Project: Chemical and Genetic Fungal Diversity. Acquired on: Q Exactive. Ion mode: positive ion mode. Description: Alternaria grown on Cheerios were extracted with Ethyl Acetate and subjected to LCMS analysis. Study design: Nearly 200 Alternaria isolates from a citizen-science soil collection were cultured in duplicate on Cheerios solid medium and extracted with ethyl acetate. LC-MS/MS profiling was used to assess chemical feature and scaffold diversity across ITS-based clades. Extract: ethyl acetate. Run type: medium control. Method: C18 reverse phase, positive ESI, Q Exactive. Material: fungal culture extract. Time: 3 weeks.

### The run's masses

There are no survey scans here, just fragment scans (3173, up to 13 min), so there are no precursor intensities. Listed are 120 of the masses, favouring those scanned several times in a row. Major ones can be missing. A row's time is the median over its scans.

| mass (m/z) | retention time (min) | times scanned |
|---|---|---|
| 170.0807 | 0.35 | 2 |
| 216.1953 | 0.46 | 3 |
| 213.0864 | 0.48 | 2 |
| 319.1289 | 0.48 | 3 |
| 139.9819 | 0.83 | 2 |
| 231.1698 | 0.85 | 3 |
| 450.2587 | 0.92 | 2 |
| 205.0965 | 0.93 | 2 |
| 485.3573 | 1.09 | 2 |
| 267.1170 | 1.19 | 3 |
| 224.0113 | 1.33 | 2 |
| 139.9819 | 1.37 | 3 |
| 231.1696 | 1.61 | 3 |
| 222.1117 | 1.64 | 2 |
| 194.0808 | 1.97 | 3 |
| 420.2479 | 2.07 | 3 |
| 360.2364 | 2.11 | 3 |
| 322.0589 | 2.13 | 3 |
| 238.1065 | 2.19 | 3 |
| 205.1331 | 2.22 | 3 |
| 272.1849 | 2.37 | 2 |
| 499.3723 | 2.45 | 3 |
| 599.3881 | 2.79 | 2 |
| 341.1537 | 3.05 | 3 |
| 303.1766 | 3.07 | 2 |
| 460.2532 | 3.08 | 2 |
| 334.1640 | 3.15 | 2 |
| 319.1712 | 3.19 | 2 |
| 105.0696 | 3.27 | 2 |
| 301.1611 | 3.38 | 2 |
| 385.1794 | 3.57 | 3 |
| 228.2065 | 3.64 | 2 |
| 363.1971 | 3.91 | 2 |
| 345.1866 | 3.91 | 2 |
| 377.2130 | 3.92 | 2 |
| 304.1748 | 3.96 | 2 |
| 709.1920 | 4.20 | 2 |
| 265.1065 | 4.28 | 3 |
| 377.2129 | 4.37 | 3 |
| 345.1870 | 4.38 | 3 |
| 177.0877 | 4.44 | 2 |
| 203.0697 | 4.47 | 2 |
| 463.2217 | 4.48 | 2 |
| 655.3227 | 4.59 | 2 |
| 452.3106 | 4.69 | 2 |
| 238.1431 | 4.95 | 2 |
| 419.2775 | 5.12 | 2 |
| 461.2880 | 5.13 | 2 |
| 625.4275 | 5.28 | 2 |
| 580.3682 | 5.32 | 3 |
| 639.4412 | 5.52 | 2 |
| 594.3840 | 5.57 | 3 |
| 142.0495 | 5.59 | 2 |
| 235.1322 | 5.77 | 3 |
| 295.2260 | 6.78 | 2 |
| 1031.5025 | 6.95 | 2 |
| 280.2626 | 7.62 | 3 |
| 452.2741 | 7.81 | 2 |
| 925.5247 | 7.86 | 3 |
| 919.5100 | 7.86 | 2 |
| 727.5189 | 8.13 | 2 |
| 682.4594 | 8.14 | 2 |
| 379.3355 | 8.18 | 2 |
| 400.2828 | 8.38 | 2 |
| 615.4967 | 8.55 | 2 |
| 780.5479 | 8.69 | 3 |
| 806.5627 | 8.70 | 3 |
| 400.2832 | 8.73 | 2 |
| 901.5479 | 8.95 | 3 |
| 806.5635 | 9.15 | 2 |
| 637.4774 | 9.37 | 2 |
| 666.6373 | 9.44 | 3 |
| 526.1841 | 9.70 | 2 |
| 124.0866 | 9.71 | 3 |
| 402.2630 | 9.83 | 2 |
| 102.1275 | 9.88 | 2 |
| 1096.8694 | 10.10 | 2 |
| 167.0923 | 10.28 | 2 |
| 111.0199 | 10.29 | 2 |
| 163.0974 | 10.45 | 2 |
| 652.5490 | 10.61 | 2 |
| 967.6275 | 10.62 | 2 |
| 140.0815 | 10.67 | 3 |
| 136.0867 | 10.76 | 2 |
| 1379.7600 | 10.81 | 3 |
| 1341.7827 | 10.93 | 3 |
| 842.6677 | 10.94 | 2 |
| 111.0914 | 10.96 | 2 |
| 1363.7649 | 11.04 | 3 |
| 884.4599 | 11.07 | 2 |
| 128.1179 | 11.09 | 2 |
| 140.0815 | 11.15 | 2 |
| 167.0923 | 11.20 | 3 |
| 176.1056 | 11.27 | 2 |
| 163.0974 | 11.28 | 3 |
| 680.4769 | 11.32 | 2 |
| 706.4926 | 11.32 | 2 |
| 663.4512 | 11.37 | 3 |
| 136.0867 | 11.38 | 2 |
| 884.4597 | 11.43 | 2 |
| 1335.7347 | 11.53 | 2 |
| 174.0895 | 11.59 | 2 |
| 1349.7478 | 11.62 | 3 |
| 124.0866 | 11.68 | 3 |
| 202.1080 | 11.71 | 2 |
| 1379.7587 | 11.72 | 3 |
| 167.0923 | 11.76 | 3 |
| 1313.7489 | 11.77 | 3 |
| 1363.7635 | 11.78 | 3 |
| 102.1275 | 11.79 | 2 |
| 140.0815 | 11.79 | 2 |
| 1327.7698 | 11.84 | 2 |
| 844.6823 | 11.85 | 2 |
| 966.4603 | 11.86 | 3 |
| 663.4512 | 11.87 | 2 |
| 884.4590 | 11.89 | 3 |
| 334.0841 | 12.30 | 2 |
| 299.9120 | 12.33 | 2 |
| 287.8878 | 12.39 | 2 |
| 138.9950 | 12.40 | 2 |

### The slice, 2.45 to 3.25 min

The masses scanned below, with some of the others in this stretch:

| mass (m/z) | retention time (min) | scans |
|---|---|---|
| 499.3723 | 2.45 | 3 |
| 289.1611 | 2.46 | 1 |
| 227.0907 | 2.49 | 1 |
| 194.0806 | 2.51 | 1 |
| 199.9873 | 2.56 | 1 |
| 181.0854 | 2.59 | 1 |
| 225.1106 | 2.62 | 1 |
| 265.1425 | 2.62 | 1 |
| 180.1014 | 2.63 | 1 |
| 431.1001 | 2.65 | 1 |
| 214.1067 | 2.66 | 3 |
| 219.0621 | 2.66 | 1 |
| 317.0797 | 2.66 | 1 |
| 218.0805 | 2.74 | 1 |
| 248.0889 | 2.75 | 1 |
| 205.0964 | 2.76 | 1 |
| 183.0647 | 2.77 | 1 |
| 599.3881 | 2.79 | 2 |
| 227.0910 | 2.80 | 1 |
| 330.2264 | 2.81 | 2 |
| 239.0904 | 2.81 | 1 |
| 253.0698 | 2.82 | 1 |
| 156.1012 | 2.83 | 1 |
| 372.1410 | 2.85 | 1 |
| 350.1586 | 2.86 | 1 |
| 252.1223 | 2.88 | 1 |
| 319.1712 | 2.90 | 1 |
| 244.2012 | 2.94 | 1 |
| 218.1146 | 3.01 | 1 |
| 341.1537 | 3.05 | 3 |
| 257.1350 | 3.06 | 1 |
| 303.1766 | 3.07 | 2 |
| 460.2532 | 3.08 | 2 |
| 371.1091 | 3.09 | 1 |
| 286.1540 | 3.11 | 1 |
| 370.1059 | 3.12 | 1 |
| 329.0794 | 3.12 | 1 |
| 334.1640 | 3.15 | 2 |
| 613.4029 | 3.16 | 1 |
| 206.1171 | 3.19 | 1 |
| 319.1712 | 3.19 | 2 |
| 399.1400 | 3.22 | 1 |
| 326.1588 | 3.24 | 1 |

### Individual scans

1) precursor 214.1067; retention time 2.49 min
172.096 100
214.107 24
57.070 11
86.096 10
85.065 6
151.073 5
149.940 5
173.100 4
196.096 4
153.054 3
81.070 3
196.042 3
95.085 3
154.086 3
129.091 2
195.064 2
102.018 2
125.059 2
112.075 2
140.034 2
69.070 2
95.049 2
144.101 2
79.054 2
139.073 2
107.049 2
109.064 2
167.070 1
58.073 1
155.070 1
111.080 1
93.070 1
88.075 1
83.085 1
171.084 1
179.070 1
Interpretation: Ion formula C10H16NO4+; adduct and structure open. Confidence 1.00.
Annotated peaks: 57.070: C4H9+; 85.065: C5H9O+; 86.096: C5H12N+; 172.096: C8H14NO3+; 214.107: C10H16NO4+ precursor

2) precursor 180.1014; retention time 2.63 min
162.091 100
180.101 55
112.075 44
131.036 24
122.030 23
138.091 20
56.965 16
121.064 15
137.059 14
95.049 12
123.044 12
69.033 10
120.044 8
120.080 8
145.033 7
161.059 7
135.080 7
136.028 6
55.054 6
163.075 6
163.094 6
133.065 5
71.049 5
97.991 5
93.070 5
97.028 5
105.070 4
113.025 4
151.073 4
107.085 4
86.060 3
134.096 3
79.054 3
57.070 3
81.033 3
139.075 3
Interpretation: Ion C10H14NO2+, likely [M+H]+ of C10H13NO2; structure open. Confidence 0.75.
Annotated peaks: 55.054: C4H7+; 69.033: C4H5O+; 71.049: C4H7O+; 93.070: C7H9+; 95.049: C6H7O+; 97.028: C5H5O2+; 105.070: C8H9+; 112.075: C6H10NO+; 120.044: C7H6NO+; 120.080: C8H10N+; 121.064: C8H9O+; 123.044: C7H7O2+; 133.065: C9H9O+; 135.080: C9H11O+; 137.059: C8H9O2+; 138.091: C8H12NO+; 162.091: C10H12NO+; 163.075: C10H11O2+; 180.101: C10H14NO2+ precursor

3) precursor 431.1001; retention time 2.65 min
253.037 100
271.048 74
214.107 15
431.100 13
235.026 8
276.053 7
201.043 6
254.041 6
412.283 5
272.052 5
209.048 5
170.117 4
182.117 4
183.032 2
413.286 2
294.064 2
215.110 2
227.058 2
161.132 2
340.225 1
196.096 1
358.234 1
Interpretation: Formula candidates: C19H19N4O6S+, score 0.09.

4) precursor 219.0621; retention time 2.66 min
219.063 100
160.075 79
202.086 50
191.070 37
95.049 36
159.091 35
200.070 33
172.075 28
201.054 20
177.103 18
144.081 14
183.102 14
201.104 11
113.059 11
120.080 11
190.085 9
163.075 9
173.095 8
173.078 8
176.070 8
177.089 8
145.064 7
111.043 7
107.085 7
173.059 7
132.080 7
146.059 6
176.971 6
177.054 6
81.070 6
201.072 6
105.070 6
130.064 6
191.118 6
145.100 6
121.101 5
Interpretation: Fragments with one fitting formula: 113.059 C6H9O2+, 111.043 C6H7O2+, 107.085 C8H11+, 105.070 C8H9+, 95.049 C6H7O+, 81.070 C6H9+.

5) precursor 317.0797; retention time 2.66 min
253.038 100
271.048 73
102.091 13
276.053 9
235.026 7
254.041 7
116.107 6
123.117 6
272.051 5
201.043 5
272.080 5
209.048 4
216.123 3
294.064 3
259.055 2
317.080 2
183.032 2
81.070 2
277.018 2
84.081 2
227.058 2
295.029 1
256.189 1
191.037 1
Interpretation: Fragments with one fitting formula: 123.117 C9H15+, 116.107 C6H14NO+, 102.091 C5H12NO+.

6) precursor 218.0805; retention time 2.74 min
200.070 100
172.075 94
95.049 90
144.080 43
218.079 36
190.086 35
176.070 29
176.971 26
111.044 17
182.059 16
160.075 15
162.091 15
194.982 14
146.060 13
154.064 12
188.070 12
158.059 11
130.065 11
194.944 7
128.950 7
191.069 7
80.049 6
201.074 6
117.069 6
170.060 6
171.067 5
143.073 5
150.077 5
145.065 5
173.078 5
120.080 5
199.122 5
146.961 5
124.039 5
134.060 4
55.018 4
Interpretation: Ion formula C12H12NO3+; adduct and structure open. Confidence 0.99.
Annotated peaks: 55.018: C3H3O+; 80.049: C5H6N+; 95.049: C6H7O+; 111.044: C6H7O2+; 117.069: C9H9+; 120.080: C8H10N+; 124.039: C6H6NO2+; 130.065: C9H8N+; 134.060: C8H8NO+; 144.080: C10H10N+; 145.065: C10H9O+; 146.060: C9H8NO+; 154.064: C11H8N+; 158.059: C10H8NO+; 160.075: C10H10NO+; 162.091: C10H12NO+; 170.060: C11H8NO+; 172.075: C11H10NO+; 176.070: C10H10NO2+; 182.059: C12H8NO+; 188.070: C11H10NO2+; 190.086: C11H12NO2+; 191.069: C11H11O3+; 200.070: C12H10NO2+; 218.079: C12H12NO3+ precursor

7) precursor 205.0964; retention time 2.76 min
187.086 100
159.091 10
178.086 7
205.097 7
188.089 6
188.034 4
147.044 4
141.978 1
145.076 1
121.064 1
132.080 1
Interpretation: Ion C11H13N2O2+, likely [M+H]+ of C11H12N2O2; structure open. Confidence 0.72.
Annotated peaks: 159.091: C10H11N2+; 178.086: C10H12NO2+; 187.086: C11H11N2O+; 205.097: C11H13N2O2+ precursor
Chance of each structure for C11H12N2O2 [M+H]+: 4-(1H-benzimidazol-2-yl)butanoic acid, O=C(O)CCCc1nc2ccccc2[nH]1 21%; something else 79%

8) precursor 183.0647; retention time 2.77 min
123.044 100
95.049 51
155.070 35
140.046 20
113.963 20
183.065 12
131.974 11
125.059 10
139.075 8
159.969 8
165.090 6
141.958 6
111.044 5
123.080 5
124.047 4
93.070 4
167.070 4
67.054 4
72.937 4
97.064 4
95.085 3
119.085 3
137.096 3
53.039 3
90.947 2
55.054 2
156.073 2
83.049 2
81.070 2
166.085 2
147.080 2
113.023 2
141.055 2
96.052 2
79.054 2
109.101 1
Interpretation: Ion C9H11O4+, likely [M+H]+ of C9H10O4; structure open. Confidence 0.94.
Annotated peaks: 93.070: C7H9+; 95.049: C6H7O+; 111.044: C6H7O2+; 123.044: C7H7O2+; 125.059: C7H9O2+; 139.075: C8H11O2+; 140.046: C7H8O3+•; 155.070: C8H11O3+; 183.065: C9H11O4+ precursor
Chance of each structure for C9H10O4 [M+H]+: Syringaldehyde, COc1cc(C=O)cc(OC)c1O 28%; 5-hydroxy-2,4-dimethoxybenzaldehyde, COc1cc(OC)c(C=O)cc1O 3%; 4-hydroxy-2,5-dimethoxybenzaldehyde, COc1cc(C=O)c(OC)cc1O 3%; something else 66%

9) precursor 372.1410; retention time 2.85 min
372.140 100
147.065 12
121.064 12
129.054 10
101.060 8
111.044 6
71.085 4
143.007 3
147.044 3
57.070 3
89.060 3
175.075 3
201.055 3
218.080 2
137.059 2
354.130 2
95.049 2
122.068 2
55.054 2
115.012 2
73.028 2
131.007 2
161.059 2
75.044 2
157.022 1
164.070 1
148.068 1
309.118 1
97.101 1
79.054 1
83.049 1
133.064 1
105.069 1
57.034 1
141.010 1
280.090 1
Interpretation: Ion formula C18H23NNaO6+; adduct and structure open. Another ion of the same compound would help confirm this. Confidence 0.95.
Annotated peaks: 55.054: C4H7+; 57.034: C3H5O+; 57.070: C4H9+; 71.085: C5H11+; 73.028: C3H5O2+; 75.044: C3H7O2+; 79.054: C6H7+; 83.049: C5H7O+; 89.060: C4H9O2+; 95.049: C6H7O+; 97.101: C7H13+; 101.060: C5H9O2+; 105.069: C8H9+; 111.044: C6H7O2+; 121.064: C8H9O+; 129.054: C6H9O3+; 133.064: C9H9O+; 137.059: C8H9O2+; 147.044: C9H7O2+; 147.065: C6H11O4+; 161.059: C10H9O2+; 164.070: C9H10NO2+; 175.075: C11H11O2+; 201.055: C12H9O3+; 218.080: C12H12NO3+; 354.130: C18H21NNaO5+; 372.140: C18H23NNaO6+ precursor

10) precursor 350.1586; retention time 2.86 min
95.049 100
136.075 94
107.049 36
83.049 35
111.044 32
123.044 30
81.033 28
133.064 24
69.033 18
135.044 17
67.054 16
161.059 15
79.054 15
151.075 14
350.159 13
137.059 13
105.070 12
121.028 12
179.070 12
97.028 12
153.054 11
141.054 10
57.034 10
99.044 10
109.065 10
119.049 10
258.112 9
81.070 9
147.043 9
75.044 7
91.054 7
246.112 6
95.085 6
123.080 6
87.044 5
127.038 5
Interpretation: Ion formula C18H24NO6+; adduct and structure open. Confidence 0.97.
Annotated peaks: 57.034: C3H5O+; 67.054: C5H7+; 69.033: C4H5O+; 75.044: C3H7O2+; 79.054: C6H7+; 81.033: C5H5O+; 81.070: C6H9+; 83.049: C5H7O+; 87.044: C4H7O2+; 91.054: C7H7+; 95.049: C6H7O+; 95.085: C7H11+; 97.028: C5H5O2+; 99.044: C5H7O2+; 105.070: C8H9+; 107.049: C7H7O+; 109.065: C7H9O+; 111.044: C6H7O2+; 119.049: C8H7O+; 121.028: C7H5O2+; 123.044: C7H7O2+; 123.080: C8H11O+; 127.038: C6H7O3+; 133.064: C9H9O+; 135.044: C8H7O2+; 136.075: C8H10NO+; 137.059: C8H9O2+; 141.054: C7H9O3+; 147.043: C9H7O2+; 151.075: C9H11O2+; 153.054: C8H9O3+; 161.059: C10H9O2+; 179.070: C10H11O3+; 246.112: C14H16NO3+; 258.112: C15H16NO3+; 350.159: C18H24NO6+ precursor

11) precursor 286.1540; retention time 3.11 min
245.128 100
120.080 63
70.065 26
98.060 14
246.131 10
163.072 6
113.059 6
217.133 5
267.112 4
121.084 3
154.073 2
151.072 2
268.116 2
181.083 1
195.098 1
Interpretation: Tentative composition C16H20N3O2+. Confidence 0.79.
Annotated peaks: 70.065: C4H8N+; 98.060: C5H8NO+; 113.059: C6H9O2+; 120.080: C8H10N+; 217.133: C13H17N2O+; 245.128: C14H17N2O2+

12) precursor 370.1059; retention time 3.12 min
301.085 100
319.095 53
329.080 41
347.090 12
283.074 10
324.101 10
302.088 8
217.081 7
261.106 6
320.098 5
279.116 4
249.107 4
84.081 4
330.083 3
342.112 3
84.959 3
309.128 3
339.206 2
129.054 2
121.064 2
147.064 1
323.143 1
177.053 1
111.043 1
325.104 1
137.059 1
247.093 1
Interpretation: Formula candidates: C15H20N3O6S+, score 0.56; C23H16NO4+, score 0.44. If right, neutral C15H19N3O6S, [M+H]+. Under C15H20N3O6S+: fragment formulas: 329.080 C13H17N2O6S+, 324.101 C14H18N3O4S+, 301.085 C12H17N2O5S+, 283.074 C12H15N2O4S+, 279.116 C14H19N2O2S+, 261.106 C10H17N2O6+, 249.107 C9H17N2O6+, 217.081 C8H13N2O5+, 84.081 C5H10N+.

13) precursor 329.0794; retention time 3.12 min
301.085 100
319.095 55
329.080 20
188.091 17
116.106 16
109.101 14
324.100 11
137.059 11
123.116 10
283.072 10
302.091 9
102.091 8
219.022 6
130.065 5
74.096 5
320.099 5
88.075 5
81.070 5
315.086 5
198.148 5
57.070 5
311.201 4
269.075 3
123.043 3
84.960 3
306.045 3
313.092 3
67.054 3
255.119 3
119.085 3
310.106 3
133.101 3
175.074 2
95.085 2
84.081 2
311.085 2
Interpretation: Neutral losses: CO to 301.085. Fragments with one fitting formula: 130.065 C9H8N+, 123.116 C9H15+, 116.106 C6H14NO+, 109.101 C8H13+, 102.091 C5H12NO+, 88.075 C4H10NO+, 81.070 C6H9+, 74.096 C4H12N+.

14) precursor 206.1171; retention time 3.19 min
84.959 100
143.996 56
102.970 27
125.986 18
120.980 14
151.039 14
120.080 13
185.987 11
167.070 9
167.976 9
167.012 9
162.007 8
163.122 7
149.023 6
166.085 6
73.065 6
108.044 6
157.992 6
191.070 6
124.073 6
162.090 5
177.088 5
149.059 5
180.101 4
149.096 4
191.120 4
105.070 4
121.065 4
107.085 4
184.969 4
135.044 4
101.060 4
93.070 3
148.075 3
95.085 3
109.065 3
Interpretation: Tentative composition C12H16NO2+. Much of the strong signal is not assigned to this ion.

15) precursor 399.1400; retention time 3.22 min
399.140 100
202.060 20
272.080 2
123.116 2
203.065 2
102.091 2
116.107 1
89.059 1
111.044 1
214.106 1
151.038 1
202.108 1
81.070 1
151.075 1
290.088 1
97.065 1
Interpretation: Ion C20H24NaO7+, likely [M+Na]+ of C20H24O7; structure open. Confidence 0.94.
Annotated peaks: 89.059: C4H9O2+; 111.044: C6H7O2+; 123.116: C9H15+; 202.060: C10H11NaO3+•; 399.140: C20H24NaO7+ precursor
Chance of each structure for C20H24O7 [M+Na]+: COc1cc(C(O)C(CO)Oc2ccc(C=CCO)cc2OC)ccc1O 43%; something else 57%

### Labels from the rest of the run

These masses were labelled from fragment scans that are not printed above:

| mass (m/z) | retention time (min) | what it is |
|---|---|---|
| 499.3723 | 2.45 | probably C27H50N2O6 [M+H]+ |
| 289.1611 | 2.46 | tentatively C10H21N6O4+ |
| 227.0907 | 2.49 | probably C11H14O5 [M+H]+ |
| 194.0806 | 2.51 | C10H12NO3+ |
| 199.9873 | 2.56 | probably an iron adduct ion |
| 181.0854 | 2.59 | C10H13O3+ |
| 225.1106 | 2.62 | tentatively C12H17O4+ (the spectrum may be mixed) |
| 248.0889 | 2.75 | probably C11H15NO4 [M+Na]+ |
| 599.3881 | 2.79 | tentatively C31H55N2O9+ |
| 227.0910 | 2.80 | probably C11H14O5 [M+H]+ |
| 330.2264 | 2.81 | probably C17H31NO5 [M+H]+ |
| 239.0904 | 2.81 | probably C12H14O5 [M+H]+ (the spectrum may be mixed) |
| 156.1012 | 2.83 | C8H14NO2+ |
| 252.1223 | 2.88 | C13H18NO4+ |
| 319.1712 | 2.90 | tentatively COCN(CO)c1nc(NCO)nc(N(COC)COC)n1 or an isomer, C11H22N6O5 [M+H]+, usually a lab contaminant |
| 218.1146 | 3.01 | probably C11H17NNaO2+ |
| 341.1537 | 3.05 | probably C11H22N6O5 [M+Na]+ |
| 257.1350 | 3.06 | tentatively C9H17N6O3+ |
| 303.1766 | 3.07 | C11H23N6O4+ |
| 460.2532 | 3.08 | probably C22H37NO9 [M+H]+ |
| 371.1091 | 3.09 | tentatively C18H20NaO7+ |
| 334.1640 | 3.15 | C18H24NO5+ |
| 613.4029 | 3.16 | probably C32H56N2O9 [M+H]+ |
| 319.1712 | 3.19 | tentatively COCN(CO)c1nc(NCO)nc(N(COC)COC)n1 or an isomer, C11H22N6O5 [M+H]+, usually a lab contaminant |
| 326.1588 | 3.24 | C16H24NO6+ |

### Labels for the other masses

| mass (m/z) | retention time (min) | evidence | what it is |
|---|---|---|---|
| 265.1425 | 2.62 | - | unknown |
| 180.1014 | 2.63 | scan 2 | probably C10H13NO2 [M+H]+ |
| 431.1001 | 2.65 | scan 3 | unknown |
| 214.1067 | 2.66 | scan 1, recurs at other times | C10H16NO4+ (perhaps background, or a peak's tail) |
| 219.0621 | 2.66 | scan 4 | unknown |
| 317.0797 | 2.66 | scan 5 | unknown |
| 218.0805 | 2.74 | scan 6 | C12H12NO3+ |
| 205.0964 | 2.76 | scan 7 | probably C11H12N2O2 [M+H]+ |
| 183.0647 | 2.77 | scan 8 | probably C9H10O4 [M+H]+ |
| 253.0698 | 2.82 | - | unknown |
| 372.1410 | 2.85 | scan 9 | probably C18H23NNaO6+ |
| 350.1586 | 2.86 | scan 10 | C18H24NO6+ |
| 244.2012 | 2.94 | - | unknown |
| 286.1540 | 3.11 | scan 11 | tentatively C16H20N3O2+ |
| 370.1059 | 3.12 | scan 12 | unknown |
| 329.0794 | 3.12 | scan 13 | unknown |
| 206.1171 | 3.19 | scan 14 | tentatively C12H16NO2+ (the spectrum may be mixed) |
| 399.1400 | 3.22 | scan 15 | probably C20H24O7 [M+Na]+ |